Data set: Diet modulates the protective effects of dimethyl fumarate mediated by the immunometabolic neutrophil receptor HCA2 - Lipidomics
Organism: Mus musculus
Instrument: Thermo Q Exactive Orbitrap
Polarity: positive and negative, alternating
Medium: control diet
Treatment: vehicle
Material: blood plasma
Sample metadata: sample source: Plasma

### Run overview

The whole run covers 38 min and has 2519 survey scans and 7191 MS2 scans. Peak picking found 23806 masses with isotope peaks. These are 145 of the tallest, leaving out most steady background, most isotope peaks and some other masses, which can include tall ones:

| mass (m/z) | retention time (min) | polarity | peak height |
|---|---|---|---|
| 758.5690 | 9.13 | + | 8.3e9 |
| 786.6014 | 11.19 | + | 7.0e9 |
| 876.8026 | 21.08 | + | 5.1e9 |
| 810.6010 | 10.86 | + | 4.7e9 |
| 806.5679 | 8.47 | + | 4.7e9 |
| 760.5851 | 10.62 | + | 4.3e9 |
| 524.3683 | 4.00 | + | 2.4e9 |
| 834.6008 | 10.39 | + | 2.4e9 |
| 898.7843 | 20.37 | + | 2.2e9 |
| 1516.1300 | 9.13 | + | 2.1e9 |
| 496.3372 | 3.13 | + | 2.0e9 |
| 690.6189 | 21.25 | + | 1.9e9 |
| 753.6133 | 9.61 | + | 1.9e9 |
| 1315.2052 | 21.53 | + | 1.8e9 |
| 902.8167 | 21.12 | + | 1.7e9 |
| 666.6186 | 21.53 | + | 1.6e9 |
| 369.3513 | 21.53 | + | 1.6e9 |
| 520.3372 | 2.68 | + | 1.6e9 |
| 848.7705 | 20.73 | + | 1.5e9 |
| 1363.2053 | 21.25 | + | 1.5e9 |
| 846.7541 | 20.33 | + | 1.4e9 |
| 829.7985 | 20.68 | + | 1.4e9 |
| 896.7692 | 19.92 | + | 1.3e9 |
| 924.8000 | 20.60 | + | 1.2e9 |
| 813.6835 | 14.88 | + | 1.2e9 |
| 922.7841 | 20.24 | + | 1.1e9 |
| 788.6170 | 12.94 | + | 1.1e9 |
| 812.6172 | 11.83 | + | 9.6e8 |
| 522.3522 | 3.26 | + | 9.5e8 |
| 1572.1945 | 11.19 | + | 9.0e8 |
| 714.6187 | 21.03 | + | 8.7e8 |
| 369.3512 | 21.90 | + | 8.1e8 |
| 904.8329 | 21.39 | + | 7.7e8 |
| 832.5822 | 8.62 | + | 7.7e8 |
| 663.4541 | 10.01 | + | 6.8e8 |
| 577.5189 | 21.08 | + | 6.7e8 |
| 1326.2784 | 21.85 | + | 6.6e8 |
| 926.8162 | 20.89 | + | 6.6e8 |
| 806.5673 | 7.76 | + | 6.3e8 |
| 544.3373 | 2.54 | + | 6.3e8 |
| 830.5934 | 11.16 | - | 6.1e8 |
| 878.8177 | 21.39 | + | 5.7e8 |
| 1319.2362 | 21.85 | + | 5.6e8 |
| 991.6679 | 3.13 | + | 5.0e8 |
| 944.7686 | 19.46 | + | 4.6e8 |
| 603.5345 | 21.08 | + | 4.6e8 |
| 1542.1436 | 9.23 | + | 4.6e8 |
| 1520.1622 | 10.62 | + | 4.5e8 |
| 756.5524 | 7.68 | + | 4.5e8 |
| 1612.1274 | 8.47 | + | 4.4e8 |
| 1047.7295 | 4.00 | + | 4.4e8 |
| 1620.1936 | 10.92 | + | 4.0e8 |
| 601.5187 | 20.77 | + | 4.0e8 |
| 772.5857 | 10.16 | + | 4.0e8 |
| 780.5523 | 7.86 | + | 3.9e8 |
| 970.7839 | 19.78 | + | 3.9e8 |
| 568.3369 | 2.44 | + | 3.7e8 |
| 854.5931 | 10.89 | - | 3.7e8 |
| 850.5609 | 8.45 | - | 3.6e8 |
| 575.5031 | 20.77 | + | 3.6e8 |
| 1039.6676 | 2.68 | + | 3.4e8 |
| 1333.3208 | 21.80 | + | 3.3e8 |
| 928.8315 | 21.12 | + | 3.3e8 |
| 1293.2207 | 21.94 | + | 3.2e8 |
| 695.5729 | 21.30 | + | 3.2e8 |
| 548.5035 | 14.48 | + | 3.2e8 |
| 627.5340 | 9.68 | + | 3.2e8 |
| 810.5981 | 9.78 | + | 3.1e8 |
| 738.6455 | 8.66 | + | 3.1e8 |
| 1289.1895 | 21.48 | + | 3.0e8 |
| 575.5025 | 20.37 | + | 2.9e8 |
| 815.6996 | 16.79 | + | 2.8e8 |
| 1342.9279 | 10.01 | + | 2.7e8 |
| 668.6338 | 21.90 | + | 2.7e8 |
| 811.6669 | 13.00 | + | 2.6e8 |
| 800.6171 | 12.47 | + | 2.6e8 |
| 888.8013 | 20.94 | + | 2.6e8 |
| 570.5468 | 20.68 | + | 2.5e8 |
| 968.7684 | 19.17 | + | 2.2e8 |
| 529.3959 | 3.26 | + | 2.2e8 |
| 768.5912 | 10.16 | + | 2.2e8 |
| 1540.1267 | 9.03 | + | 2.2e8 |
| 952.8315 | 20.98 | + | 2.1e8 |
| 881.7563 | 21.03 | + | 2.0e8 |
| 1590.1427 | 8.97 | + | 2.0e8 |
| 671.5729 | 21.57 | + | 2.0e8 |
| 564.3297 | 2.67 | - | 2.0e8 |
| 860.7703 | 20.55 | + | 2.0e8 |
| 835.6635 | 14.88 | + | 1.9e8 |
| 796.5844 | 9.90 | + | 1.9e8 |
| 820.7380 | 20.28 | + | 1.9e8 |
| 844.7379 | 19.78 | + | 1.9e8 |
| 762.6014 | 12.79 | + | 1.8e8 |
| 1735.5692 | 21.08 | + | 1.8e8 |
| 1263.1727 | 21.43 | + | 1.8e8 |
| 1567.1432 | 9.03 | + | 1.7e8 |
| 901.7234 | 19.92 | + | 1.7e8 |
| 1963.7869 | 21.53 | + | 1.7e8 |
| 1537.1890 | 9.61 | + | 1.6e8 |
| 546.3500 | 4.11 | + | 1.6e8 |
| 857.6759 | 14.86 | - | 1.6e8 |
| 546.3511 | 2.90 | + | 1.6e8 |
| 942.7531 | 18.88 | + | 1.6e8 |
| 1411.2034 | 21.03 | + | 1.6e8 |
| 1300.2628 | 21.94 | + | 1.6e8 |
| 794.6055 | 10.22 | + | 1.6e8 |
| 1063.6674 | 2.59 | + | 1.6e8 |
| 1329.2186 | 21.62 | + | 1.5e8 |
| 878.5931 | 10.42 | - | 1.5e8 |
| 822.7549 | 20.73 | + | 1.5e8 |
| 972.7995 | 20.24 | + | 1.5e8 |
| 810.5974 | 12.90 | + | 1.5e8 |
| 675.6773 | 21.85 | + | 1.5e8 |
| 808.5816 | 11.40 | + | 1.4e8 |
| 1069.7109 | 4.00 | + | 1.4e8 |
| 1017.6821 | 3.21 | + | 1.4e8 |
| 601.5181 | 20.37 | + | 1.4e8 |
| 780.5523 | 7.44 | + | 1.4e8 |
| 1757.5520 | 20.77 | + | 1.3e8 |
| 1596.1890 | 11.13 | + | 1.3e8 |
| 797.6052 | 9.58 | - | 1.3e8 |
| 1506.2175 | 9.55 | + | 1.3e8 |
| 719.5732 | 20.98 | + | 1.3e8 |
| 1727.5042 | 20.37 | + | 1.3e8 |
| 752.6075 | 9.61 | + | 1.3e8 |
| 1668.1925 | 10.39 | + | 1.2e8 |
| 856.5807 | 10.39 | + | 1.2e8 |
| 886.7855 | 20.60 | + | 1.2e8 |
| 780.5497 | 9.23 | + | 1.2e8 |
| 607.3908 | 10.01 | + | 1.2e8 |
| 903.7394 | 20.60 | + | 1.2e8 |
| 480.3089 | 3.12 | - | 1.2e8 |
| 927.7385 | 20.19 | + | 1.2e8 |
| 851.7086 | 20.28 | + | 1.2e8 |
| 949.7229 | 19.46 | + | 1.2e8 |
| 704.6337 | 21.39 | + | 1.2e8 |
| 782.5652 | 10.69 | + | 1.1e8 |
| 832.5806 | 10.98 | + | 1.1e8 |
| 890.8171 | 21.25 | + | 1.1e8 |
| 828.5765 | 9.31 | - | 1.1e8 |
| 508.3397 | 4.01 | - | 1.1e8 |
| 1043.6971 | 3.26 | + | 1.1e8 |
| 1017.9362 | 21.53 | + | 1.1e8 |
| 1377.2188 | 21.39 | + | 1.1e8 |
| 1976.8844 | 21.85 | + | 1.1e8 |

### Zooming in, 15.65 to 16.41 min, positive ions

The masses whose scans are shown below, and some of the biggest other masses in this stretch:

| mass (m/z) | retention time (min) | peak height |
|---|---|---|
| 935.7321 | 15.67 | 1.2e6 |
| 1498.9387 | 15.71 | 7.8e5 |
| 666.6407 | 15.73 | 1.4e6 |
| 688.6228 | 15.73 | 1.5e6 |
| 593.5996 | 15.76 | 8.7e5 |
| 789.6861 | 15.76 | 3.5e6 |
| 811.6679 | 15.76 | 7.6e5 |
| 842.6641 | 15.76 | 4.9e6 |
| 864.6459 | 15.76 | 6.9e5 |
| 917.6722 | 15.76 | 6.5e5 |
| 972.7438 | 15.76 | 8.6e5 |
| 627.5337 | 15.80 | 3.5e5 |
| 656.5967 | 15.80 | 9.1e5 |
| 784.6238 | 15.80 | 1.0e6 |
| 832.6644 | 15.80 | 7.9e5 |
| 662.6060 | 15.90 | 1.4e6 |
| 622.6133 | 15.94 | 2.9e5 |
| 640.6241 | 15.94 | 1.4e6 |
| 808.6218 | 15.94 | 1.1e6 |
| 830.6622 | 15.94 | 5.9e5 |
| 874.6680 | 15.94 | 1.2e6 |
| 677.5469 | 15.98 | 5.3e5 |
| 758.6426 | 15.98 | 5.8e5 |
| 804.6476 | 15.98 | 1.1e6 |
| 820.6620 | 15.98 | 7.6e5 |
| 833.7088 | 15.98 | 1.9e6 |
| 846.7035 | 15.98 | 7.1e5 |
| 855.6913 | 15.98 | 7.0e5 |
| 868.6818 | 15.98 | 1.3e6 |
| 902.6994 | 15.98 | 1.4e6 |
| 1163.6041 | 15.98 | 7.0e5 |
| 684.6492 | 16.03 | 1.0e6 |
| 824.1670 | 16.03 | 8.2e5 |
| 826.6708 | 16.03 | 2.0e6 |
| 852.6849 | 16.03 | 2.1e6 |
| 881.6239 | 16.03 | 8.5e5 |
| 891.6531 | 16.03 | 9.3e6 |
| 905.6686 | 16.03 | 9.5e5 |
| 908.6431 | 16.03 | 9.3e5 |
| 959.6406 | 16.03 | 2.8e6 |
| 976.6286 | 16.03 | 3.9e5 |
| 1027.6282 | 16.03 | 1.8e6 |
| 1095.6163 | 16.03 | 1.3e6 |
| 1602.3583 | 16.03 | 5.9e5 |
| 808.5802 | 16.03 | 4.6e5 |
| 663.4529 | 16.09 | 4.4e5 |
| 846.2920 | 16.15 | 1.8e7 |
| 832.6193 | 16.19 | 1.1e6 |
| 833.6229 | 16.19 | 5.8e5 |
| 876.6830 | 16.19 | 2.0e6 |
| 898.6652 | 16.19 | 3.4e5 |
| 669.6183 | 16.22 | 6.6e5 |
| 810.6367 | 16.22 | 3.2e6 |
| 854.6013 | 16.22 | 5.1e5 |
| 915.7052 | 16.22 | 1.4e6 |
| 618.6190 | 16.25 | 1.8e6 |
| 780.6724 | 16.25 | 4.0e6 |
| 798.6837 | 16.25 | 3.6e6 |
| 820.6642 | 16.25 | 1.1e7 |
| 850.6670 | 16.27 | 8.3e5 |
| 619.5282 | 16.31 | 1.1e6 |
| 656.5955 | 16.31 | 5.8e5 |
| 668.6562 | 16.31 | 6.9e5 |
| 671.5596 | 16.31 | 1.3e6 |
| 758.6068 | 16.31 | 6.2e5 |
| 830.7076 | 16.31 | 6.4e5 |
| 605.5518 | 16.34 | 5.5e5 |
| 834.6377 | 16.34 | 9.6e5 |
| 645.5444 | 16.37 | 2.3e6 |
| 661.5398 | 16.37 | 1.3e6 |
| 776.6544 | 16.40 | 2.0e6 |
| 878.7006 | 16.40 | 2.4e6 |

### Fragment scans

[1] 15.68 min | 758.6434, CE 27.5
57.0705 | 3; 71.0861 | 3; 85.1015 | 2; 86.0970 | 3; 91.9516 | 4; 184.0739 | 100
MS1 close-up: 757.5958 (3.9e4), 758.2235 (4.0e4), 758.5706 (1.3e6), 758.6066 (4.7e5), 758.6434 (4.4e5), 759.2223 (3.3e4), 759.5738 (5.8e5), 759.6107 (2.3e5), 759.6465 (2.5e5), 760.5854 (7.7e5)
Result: Best ion formula, uncertain: C44H89NO6P+. The spectrum may be mixed.
Peaks: 184.0739 = C5H15NO4P+

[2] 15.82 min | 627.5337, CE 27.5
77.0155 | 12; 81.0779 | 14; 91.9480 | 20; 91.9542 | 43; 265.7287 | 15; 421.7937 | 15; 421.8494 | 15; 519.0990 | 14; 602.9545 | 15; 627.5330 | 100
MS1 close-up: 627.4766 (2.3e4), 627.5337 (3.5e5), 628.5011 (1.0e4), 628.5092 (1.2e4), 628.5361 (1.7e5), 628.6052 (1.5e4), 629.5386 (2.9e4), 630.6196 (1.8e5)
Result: Likely inorganic or metal-containing ion.

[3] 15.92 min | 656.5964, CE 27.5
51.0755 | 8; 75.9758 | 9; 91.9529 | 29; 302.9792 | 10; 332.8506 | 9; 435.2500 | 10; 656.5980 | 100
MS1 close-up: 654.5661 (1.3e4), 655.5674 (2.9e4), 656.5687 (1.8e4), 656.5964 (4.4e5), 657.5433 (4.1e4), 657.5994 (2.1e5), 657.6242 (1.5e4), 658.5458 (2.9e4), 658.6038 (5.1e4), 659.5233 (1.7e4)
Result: Likely inorganic or metal-containing ion.

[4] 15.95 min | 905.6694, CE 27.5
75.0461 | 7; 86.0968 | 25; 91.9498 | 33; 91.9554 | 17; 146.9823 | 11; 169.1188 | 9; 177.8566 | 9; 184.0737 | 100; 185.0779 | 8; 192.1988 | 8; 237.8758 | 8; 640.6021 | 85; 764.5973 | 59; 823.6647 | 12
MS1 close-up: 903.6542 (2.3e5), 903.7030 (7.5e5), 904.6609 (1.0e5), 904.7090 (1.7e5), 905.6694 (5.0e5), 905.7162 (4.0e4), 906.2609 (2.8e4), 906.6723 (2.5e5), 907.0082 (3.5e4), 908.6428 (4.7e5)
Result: Best ion formula, uncertain: C50H95N2NaO8P+. Another ion of the same compound would help confirm this.
Peaks: 146.9823 = C2H5NaO4P+; 86.0968 = C5H12N+

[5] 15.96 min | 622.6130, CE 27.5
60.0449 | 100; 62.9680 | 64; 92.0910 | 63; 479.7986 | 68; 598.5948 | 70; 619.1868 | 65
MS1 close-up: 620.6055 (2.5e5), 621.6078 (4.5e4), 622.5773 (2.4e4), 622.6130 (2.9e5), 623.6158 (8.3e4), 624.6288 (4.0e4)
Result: Likely the lipid Cer 40:0;O3 (C40H81NO4, [M+H-H2O]+). Much of the strong signal is not assigned to this ion.

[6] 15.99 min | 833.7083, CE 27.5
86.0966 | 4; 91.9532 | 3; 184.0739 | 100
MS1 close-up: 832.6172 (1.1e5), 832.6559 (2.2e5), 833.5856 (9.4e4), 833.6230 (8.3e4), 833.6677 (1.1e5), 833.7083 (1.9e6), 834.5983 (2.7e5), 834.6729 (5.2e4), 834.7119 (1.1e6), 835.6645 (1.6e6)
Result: Ion C47H98N2O7P+, likely [M+H]+ of C47H97N2O7P; structure open.
Peaks: 184.0739 = C5H15NO4P+; 86.0966 = C5H12N+

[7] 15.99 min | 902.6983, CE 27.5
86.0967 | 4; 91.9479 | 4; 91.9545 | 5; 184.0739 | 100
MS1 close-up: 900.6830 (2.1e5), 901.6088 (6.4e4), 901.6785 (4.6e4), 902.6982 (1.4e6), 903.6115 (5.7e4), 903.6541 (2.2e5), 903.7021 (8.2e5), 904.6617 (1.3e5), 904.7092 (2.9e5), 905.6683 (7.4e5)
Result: Likely the lipid PC O-46:7 (C54H96NO7P, [M+H]+).
Peaks: 184.0739 = C5H15NO4P+; 86.0967 = C5H12N+

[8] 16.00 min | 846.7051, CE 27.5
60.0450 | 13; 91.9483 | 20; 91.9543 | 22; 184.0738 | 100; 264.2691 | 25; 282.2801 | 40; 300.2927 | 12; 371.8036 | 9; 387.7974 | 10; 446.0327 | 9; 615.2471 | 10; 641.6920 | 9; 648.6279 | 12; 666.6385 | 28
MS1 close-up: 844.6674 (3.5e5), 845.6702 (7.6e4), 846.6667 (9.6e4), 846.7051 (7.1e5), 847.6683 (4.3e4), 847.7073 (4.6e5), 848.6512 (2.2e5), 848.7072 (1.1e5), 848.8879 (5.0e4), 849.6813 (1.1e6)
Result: Likely siloxane background ion. A better scan would help confirm this.

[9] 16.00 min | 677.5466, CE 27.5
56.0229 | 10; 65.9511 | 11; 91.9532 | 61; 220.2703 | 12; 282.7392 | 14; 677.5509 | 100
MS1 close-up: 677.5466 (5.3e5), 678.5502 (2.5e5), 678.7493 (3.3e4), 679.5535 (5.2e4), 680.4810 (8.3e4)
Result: Likely inorganic or metal-containing ion.

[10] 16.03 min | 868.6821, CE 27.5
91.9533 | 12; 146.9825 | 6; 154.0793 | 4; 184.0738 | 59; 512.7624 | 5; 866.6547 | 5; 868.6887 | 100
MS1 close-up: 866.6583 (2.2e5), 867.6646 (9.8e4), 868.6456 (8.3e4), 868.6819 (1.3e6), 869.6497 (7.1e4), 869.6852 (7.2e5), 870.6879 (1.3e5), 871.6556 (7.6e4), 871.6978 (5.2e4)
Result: Ion C50H95NO8P+, likely [M+H]+ of C50H94NO8P; structure open. A better scan would help confirm this.
Peaks: 868.6887 = C50H95NO8P+ (precursor); 184.0738 = C5H15NO4P+

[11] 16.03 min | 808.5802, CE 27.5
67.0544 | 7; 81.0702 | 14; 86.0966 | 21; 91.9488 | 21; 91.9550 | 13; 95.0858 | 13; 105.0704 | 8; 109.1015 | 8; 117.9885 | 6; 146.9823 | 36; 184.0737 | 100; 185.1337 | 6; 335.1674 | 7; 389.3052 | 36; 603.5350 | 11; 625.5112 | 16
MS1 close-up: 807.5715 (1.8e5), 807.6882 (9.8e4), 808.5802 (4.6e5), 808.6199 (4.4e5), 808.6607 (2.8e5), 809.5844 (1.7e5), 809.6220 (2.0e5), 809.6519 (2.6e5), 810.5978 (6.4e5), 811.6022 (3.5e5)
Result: Likely the lipid PC 38:4;O (C46H84NO9P, [M+H-H2O]+). A better scan would help confirm this. The spectrum may be mixed.
Peaks: 603.5350 = C39H71O4+; 389.3052 = C25H41O3+; 185.1337 = C14H17+; 184.0737 = C5H15NO4P+; 109.1015 = C8H13+; 105.0704 = C8H9+; 95.0858 = C7H11+; 86.0966 = C5H12N+; 81.0702 = C6H9+; 67.0544 = C5H7+

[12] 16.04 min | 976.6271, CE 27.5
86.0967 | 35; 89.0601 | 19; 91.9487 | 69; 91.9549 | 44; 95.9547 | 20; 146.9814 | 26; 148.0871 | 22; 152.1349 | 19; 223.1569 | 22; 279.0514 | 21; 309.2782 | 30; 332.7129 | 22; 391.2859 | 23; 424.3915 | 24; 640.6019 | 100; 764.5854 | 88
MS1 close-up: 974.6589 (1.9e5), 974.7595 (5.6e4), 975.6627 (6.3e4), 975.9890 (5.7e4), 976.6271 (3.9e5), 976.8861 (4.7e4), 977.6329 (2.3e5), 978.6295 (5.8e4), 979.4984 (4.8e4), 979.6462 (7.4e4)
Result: Low-mass fragments fit 89.0601 C4H9O2+, 86.0967 C5H12N+. Possible markers: 89.0601 (polyethylene glycol unit), 86.0967 (leucine or isoleucine immonium). Formula: undetermined. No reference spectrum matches.

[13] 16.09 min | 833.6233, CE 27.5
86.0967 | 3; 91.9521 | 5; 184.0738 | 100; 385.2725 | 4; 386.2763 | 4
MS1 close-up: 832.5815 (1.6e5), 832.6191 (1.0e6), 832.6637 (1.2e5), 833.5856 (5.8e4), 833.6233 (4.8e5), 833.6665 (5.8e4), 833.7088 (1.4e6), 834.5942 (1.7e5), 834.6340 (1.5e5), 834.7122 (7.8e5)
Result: Composition C49H87NO7P+; not identified further. Class: Glycerophospholipids. The selected precursor is its M+1 isotope peak. The spectrum may be mixed.

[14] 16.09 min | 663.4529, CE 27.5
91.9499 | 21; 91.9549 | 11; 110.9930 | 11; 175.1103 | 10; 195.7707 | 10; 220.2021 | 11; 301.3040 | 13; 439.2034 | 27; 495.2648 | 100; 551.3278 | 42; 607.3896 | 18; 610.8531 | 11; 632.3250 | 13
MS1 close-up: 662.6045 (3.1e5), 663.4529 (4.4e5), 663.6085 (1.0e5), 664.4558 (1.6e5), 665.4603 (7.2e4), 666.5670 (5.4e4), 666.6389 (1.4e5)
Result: Likely Tris(2,4-di-tert-butylphenyl)phosphate, CC(C)(C)c1ccc(OP(=O)(Oc2ccc(C(C)(C)C)cc2C(C)(C)C)Oc2ccc(C(C)(C)C)cc2C(C)(C)C)c(C(C)(C)C)c1 or a close isomer (C42H63O4P, [M+H]+).
Peaks: 607.3896 = C38H56O4P+; 551.3278 = C34H48O4P+; 495.2648 = C30H40O4P+; 439.2034 = C26H32O4P+
Ranked candidates for C42H63O4P [M+H]+: 36% Tris(2,4-di-tert-butylphenyl)phosphate, CC(C)(C)c1ccc(OP(=O)(Oc2ccc(C(C)(C)C)cc2C(C)(C)C)Oc2ccc(C(C)(C)C)cc2C(C)(C)C)c(C(C)(C)C)c1; 4% tris(3,5-ditert-butylphenyl) phosphate, CC(C)(C)c1cc(OP(=O)(Oc2cc(C(C)(C)C)cc(C(C)(C)C)c2)Oc2cc(C(C)(C)C)cc(C(C)(C)C)c2)cc(C(C)(C)C)c1; 60% none of these

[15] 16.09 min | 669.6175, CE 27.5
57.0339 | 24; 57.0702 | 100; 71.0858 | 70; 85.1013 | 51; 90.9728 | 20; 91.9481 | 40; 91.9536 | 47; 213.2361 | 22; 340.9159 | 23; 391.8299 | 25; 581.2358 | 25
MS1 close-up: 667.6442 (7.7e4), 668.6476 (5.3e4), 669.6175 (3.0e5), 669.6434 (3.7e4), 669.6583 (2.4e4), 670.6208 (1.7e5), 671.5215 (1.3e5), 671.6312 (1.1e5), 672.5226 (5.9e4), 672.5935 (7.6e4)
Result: Low-mass fragments fit 85.1013 C6H13+, 71.0858 C5H11+, 57.0702 C4H9+, 57.0339 C3H5O+. Tentative formulas, best first: C45H81O3+, score 0.20. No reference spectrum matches.

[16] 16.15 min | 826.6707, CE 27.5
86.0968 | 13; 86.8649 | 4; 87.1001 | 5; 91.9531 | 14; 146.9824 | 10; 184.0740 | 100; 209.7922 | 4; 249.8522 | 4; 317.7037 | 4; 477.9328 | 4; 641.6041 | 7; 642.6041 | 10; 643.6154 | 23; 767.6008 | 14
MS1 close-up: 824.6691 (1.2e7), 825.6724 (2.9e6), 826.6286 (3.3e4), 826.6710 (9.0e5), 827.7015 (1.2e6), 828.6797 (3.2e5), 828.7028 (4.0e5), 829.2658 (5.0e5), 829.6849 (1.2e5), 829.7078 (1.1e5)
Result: Ion C48H93NO7P+, likely [M+H]+ of C48H92NO7P; structure open. A better scan would help confirm this.
Peaks: 767.6008 = C45H84O7P+; 184.0740 = C5H15NO4P+; 86.0968 = C5H12N+

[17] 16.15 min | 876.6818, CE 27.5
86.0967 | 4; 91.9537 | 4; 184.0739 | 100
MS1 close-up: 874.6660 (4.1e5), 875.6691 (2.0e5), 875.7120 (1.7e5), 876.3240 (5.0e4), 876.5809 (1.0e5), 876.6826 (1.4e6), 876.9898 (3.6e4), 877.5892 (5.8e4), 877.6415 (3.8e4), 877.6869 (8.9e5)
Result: Lipid: PC O-44:6 (C52H94NO7P, [M+H]+). Sum composition; the individual chains are not resolved.
Peaks: 184.0739 = C5H15NO4P+; 86.0967 = C5H12N+

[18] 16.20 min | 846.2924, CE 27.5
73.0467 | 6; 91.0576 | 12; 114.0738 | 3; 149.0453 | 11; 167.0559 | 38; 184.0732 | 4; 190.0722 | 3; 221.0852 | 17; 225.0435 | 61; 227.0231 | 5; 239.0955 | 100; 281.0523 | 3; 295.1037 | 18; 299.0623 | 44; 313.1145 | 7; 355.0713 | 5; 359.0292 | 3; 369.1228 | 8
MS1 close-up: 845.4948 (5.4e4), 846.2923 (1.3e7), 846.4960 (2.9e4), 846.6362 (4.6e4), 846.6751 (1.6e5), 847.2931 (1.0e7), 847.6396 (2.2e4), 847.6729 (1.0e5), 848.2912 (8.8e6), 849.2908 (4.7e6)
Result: Likely siloxane background ion.

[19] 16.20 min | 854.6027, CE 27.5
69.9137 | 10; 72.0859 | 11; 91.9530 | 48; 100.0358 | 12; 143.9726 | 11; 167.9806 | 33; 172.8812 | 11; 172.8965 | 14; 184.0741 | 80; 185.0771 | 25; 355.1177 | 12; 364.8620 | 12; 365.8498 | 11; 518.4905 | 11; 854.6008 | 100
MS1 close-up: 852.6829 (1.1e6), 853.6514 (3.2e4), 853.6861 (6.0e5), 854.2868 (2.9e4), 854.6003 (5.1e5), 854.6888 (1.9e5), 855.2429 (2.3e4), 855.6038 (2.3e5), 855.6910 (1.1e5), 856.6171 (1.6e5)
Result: Best ion formula, uncertain: C46H90KNO8P+. Another ion of the same compound would help confirm this.

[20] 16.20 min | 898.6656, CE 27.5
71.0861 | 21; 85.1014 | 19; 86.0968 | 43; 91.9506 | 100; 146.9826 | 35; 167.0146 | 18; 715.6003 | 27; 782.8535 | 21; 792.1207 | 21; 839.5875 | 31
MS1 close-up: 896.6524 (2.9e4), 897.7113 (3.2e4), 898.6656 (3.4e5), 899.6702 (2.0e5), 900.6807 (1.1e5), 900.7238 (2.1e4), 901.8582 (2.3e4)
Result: Appears at about the same time as scan 17, and together they fit one molecule, C52H94NO7P, as [M+H]+ there and [M+Na]+ here. That would make the ion C52H94NNaO7P+.

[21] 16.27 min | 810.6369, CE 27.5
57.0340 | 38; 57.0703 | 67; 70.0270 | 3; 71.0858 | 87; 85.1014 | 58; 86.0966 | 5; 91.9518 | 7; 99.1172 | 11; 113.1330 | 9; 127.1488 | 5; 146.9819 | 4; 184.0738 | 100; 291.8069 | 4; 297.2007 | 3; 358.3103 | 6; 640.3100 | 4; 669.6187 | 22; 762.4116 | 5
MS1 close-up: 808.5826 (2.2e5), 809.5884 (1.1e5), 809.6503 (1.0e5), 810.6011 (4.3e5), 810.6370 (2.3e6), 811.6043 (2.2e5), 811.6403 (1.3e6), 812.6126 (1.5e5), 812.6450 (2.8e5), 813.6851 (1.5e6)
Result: Best ion formula, uncertain: C47H89NO7P+. Class: Glycerophospholipids.
Peaks: 669.6187 = C45H81O3+; 358.3103 = C24H40NO+; 184.0738 = C5H15NO4P+; 127.1488 = C9H19+; 113.1330 = C8H17+; 99.1172 = C7H15+; 86.0966 = C5H12N+; 85.1014 = C6H13+; 71.0858 = C5H11+; 57.0703 = C4H9+; 57.0340 = C3H5O+

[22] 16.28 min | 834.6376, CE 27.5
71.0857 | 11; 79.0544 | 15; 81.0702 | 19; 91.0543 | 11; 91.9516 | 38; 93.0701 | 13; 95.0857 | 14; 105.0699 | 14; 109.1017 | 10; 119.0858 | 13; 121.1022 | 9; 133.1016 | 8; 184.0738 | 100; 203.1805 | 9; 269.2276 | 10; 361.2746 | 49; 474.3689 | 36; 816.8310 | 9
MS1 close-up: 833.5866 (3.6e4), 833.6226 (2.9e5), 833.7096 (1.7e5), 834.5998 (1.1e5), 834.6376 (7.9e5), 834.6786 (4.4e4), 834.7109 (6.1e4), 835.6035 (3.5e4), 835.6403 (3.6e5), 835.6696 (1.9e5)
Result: Composition C49H89NO7P+; not identified further. Class: Glycerophospholipids. A better scan would help confirm this.
Peaks: 474.3689 = C26H53NO4P+; 361.2746 = C23H37O3+; 269.2276 = C20H29+; 203.1805 = C15H23+; 184.0738 = C5H15NO4P+; 133.1016 = C10H13+; 121.1022 = C9H13+; 119.0858 = C9H11+; 109.1017 = C8H13+; 105.0699 = C8H9+; 95.0857 = C7H11+; 93.0701 = C7H9+; 91.0543 = C7H7+; 81.0702 = C6H9+; 79.0544 = C6H7+; 71.0857 = C5H11+

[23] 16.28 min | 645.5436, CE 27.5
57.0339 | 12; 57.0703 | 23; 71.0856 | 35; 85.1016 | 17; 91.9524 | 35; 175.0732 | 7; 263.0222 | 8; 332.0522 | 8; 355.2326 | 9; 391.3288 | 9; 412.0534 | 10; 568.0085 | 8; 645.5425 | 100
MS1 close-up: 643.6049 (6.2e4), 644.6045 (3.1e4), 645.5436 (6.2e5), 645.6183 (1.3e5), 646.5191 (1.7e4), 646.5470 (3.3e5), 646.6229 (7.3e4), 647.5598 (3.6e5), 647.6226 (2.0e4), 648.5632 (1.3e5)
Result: Low-mass fragments fit 85.1016 C6H13+, 71.0856 C5H11+, 57.0703 C4H9+, 57.0339 C3H5O+. Formula: undetermined. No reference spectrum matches.

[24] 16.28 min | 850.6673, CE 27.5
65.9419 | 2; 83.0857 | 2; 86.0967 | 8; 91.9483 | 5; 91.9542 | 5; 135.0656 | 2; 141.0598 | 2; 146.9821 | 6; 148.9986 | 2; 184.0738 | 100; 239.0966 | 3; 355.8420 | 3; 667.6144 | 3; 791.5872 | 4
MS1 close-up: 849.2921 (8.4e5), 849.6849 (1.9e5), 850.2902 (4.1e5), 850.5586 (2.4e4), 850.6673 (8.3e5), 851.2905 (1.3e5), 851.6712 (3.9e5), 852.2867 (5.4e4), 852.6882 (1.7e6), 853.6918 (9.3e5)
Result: Best ion formula, uncertain: C48H94NNaO7P+. Another ion of the same compound would help confirm this.
Peaks: 146.9821 = C2H5NaO4P+; 86.0967 = C5H12N+

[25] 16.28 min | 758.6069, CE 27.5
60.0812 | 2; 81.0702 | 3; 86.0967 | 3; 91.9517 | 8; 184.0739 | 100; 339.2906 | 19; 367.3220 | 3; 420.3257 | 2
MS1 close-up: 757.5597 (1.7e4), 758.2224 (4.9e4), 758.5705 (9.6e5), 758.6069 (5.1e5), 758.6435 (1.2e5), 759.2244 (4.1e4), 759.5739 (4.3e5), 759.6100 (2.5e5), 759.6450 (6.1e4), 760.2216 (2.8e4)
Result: Best ion formula, uncertain: C43H85NO7P+. The spectrum may be mixed.
Peaks: 339.2906 = C21H39O3+; 184.0739 = C5H15NO4P+

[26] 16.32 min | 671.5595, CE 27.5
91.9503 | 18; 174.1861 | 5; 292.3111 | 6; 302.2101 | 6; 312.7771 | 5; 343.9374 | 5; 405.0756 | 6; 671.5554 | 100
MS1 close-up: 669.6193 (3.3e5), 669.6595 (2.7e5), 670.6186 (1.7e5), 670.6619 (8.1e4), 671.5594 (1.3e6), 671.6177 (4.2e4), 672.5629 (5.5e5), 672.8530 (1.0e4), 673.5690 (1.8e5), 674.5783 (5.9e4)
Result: Best ion formula, uncertain: C41H76NaO5+. Another ion of the same compound would help confirm this.

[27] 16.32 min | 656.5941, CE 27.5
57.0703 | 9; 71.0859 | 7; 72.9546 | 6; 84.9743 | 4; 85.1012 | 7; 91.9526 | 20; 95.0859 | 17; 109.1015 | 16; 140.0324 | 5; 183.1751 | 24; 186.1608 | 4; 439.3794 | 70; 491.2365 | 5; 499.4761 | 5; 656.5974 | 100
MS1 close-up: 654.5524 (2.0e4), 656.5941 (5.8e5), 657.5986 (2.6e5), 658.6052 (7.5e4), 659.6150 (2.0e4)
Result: Low-mass fragments fit 109.1015 C8H13+, 95.0859 C7H11+, 85.1012 C6H13+, 71.0859 C5H11+, 57.0703 C4H9+. Tentative formulas, best first: C43H78NO3+, score 0.28; C41H79NNaO3+, score 0.14. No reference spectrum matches.

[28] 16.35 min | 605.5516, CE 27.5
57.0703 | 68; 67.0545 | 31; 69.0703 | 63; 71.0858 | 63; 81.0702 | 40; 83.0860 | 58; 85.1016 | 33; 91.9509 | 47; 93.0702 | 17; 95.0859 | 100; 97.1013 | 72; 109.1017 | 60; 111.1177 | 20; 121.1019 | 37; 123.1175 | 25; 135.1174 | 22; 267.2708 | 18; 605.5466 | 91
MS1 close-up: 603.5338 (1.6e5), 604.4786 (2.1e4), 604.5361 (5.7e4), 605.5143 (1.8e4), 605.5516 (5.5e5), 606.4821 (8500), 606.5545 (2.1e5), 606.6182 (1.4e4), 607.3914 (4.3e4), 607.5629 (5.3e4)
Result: Tentative formulas, best first: C39H73O4+, score 0.82. Under C39H73O4+: assigned ions: 267.2708 C18H35O+, 135.1174 C10H15+, 123.1175 C9H15+, 121.1019 C9H13+, 111.1177 C8H15+, 109.1017 C8H13+, 97.1013 C7H13+, 95.0859 C7H11+, 93.0702 C7H9+, 85.1016 C6H13+, 83.0860 C6H11+, 81.0702 C6H9+, 71.0858 C5H11+, 69.0703 C5H9+, 67.0545 C5H7+, 57.0703 C4H9+. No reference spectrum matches.

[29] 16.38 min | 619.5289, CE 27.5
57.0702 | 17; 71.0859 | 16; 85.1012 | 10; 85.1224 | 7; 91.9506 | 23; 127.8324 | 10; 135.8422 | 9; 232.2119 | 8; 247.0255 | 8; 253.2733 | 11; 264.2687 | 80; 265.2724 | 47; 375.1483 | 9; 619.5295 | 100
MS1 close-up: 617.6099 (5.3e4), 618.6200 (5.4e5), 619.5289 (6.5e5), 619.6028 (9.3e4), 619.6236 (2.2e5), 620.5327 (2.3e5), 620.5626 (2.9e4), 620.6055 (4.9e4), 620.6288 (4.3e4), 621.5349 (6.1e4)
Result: Low-mass fragments fit 85.1012 C6H13+, 71.0859 C5H11+, 57.0702 C4H9+. Formula: undetermined. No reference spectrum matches.

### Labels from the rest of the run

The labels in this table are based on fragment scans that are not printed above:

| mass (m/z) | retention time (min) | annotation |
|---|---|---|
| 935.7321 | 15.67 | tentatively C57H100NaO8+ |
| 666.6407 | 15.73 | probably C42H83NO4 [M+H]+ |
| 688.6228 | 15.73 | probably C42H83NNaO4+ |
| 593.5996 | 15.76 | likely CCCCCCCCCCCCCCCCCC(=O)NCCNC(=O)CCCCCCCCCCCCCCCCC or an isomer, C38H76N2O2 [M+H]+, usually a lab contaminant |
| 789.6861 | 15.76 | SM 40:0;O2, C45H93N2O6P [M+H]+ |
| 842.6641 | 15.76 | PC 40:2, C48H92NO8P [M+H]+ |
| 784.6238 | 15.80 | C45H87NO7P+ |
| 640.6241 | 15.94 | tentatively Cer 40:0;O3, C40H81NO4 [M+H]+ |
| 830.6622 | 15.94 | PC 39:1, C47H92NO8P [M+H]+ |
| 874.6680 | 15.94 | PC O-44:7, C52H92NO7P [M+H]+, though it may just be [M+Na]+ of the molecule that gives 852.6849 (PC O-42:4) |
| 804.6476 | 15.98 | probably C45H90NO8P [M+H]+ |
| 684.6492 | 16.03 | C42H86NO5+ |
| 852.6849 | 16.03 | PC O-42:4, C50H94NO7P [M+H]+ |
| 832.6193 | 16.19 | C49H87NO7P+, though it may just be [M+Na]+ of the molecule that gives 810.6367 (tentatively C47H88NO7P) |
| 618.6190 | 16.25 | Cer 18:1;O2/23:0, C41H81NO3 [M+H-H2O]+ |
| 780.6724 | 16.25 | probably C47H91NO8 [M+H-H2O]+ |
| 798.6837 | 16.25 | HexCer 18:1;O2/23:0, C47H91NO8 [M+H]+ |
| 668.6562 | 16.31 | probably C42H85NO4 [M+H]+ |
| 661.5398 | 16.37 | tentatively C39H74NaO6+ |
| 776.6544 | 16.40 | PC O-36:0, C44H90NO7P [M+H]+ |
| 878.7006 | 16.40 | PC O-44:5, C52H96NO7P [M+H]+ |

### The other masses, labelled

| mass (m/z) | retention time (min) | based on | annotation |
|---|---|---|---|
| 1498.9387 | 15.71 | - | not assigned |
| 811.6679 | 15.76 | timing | probably [M+Na]+ of the molecule that gives 789.6861 (SM 40:0;O2) |
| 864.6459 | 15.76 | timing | probably [M+Na]+ of the molecule that gives 842.6641 (PC 40:2) |
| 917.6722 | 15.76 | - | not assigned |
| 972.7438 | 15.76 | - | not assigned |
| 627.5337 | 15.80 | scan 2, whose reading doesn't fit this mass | not assigned |
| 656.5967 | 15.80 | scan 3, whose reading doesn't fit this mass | not assigned |
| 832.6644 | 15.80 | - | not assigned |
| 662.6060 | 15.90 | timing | probably [M+Na]+ of the molecule that gives 640.6241 (tentatively Cer 40:0;O3) |
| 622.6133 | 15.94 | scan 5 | likely Cer 40:0;O3, C40H81NO4 [M+H-H2O]+ (the spectrum may be mixed) |
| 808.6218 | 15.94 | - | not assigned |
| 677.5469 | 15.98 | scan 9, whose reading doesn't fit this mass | not assigned |
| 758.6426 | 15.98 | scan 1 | tentatively C44H89NO6P+ (the spectrum may be mixed) |
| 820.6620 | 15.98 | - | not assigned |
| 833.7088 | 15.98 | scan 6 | probably C47H97N2O7P [M+H]+ |
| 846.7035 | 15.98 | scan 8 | probably a siloxane background ion |
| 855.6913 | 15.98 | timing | probably [M+Na]+ of the molecule that gives 833.7088 (C47H97N2O7P) |
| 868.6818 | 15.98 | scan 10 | probably C50H94NO8P [M+H]+ |
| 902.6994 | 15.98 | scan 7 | likely PC O-46:7, C54H96NO7P [M+H]+ |
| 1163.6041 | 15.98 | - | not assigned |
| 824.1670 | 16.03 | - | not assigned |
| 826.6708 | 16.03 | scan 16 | probably C48H92NO7P [M+H]+ |
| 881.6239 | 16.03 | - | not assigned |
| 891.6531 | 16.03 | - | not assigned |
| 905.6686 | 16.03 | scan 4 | tentatively C50H95N2NaO8P+ |
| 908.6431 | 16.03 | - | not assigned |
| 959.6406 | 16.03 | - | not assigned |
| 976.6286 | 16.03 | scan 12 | not assigned |
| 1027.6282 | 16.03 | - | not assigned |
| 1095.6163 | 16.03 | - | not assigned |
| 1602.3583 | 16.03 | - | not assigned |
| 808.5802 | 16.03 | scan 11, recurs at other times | likely PC 38:4;O, C46H84NO9P [M+H-H2O]+ (the spectrum may be mixed) (perhaps background, or a peak's tail) |
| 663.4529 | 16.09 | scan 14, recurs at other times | likely Tris(2,4-di-tert-butylphenyl)phosphate or an isomer, C42H63O4P [M+H]+, usually a lab contaminant (perhaps background, or a peak's tail) |
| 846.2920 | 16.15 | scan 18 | probably a siloxane background ion |
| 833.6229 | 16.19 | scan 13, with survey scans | probably an isotope peak of 832.6193 |
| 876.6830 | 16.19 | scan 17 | PC O-44:6, C52H94NO7P [M+H]+ |
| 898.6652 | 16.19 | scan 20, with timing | probably [M+Na]+ of the molecule that gives 876.6830 (PC O-44:6) |
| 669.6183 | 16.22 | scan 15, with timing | probably an in-source fragment of the molecule that gives 810.6367 (tentatively C47H88NO7P) |
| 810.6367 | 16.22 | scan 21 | tentatively C47H89NO7P+, which with 669.6183 fits [M+H]+ of C47H88NO7P |
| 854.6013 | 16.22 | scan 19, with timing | tentatively C46H90KNO8P+, though it may just be [M+2Na-H]+ of the molecule that gives 810.6367 (tentatively C47H88NO7P) |
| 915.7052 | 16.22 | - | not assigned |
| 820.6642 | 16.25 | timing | probably [M+Na]+ of the molecule that gives 798.6837 (HexCer 18:1;O2/23:0) |
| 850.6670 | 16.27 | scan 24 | tentatively C48H94NNaO7P+ |
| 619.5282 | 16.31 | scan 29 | not assigned |
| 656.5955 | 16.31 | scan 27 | not assigned |
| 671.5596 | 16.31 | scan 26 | tentatively C41H76NaO5+ |
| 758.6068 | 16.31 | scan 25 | tentatively C43H85NO7P+ (the spectrum may be mixed) |
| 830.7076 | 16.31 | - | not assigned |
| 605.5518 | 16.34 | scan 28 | not assigned |
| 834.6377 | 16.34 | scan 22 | probably C49H89NO7P+ |
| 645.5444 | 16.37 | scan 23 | not assigned |

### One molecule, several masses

- At 15.76 min, 2 masses probably come from one molecule, PC 40:2 (C48H92NO8P): 842.6641 [M+H]+ and 864.6459 [M+Na]+.
- At 15.76 min, 2 masses probably come from one molecule, SM 40:0;O2 (C45H93N2O6P): 789.6861 [M+H]+ and 811.6679 [M+Na]+.
- At 15.94 min, 2 masses probably come from one molecule, tentatively Cer 40:0;O3 (C40H81NO4): 640.6241 [M+H]+ and 662.6060 [M+Na]+.
- At 15.98 min, 2 masses probably come from one molecule, C47H97N2O7P: 833.7088 [M+H]+ and 855.6913 [M+Na]+.
- At 16.19 min, 2 masses probably come from one molecule, PC O-44:6 (C52H94NO7P): 876.6830 [M+H]+ and 898.6652 [M+Na]+.
- At 16.22 min, 2 masses probably come from one molecule, C47H88NO7P: 810.6367 [M+H]+ and 669.6183 fragment.
- At 16.25 min, 2 masses probably come from one molecule, HexCer 18:1;O2/23:0 (C47H91NO8): 798.6837 [M+H]+ and 820.6642 [M+Na]+.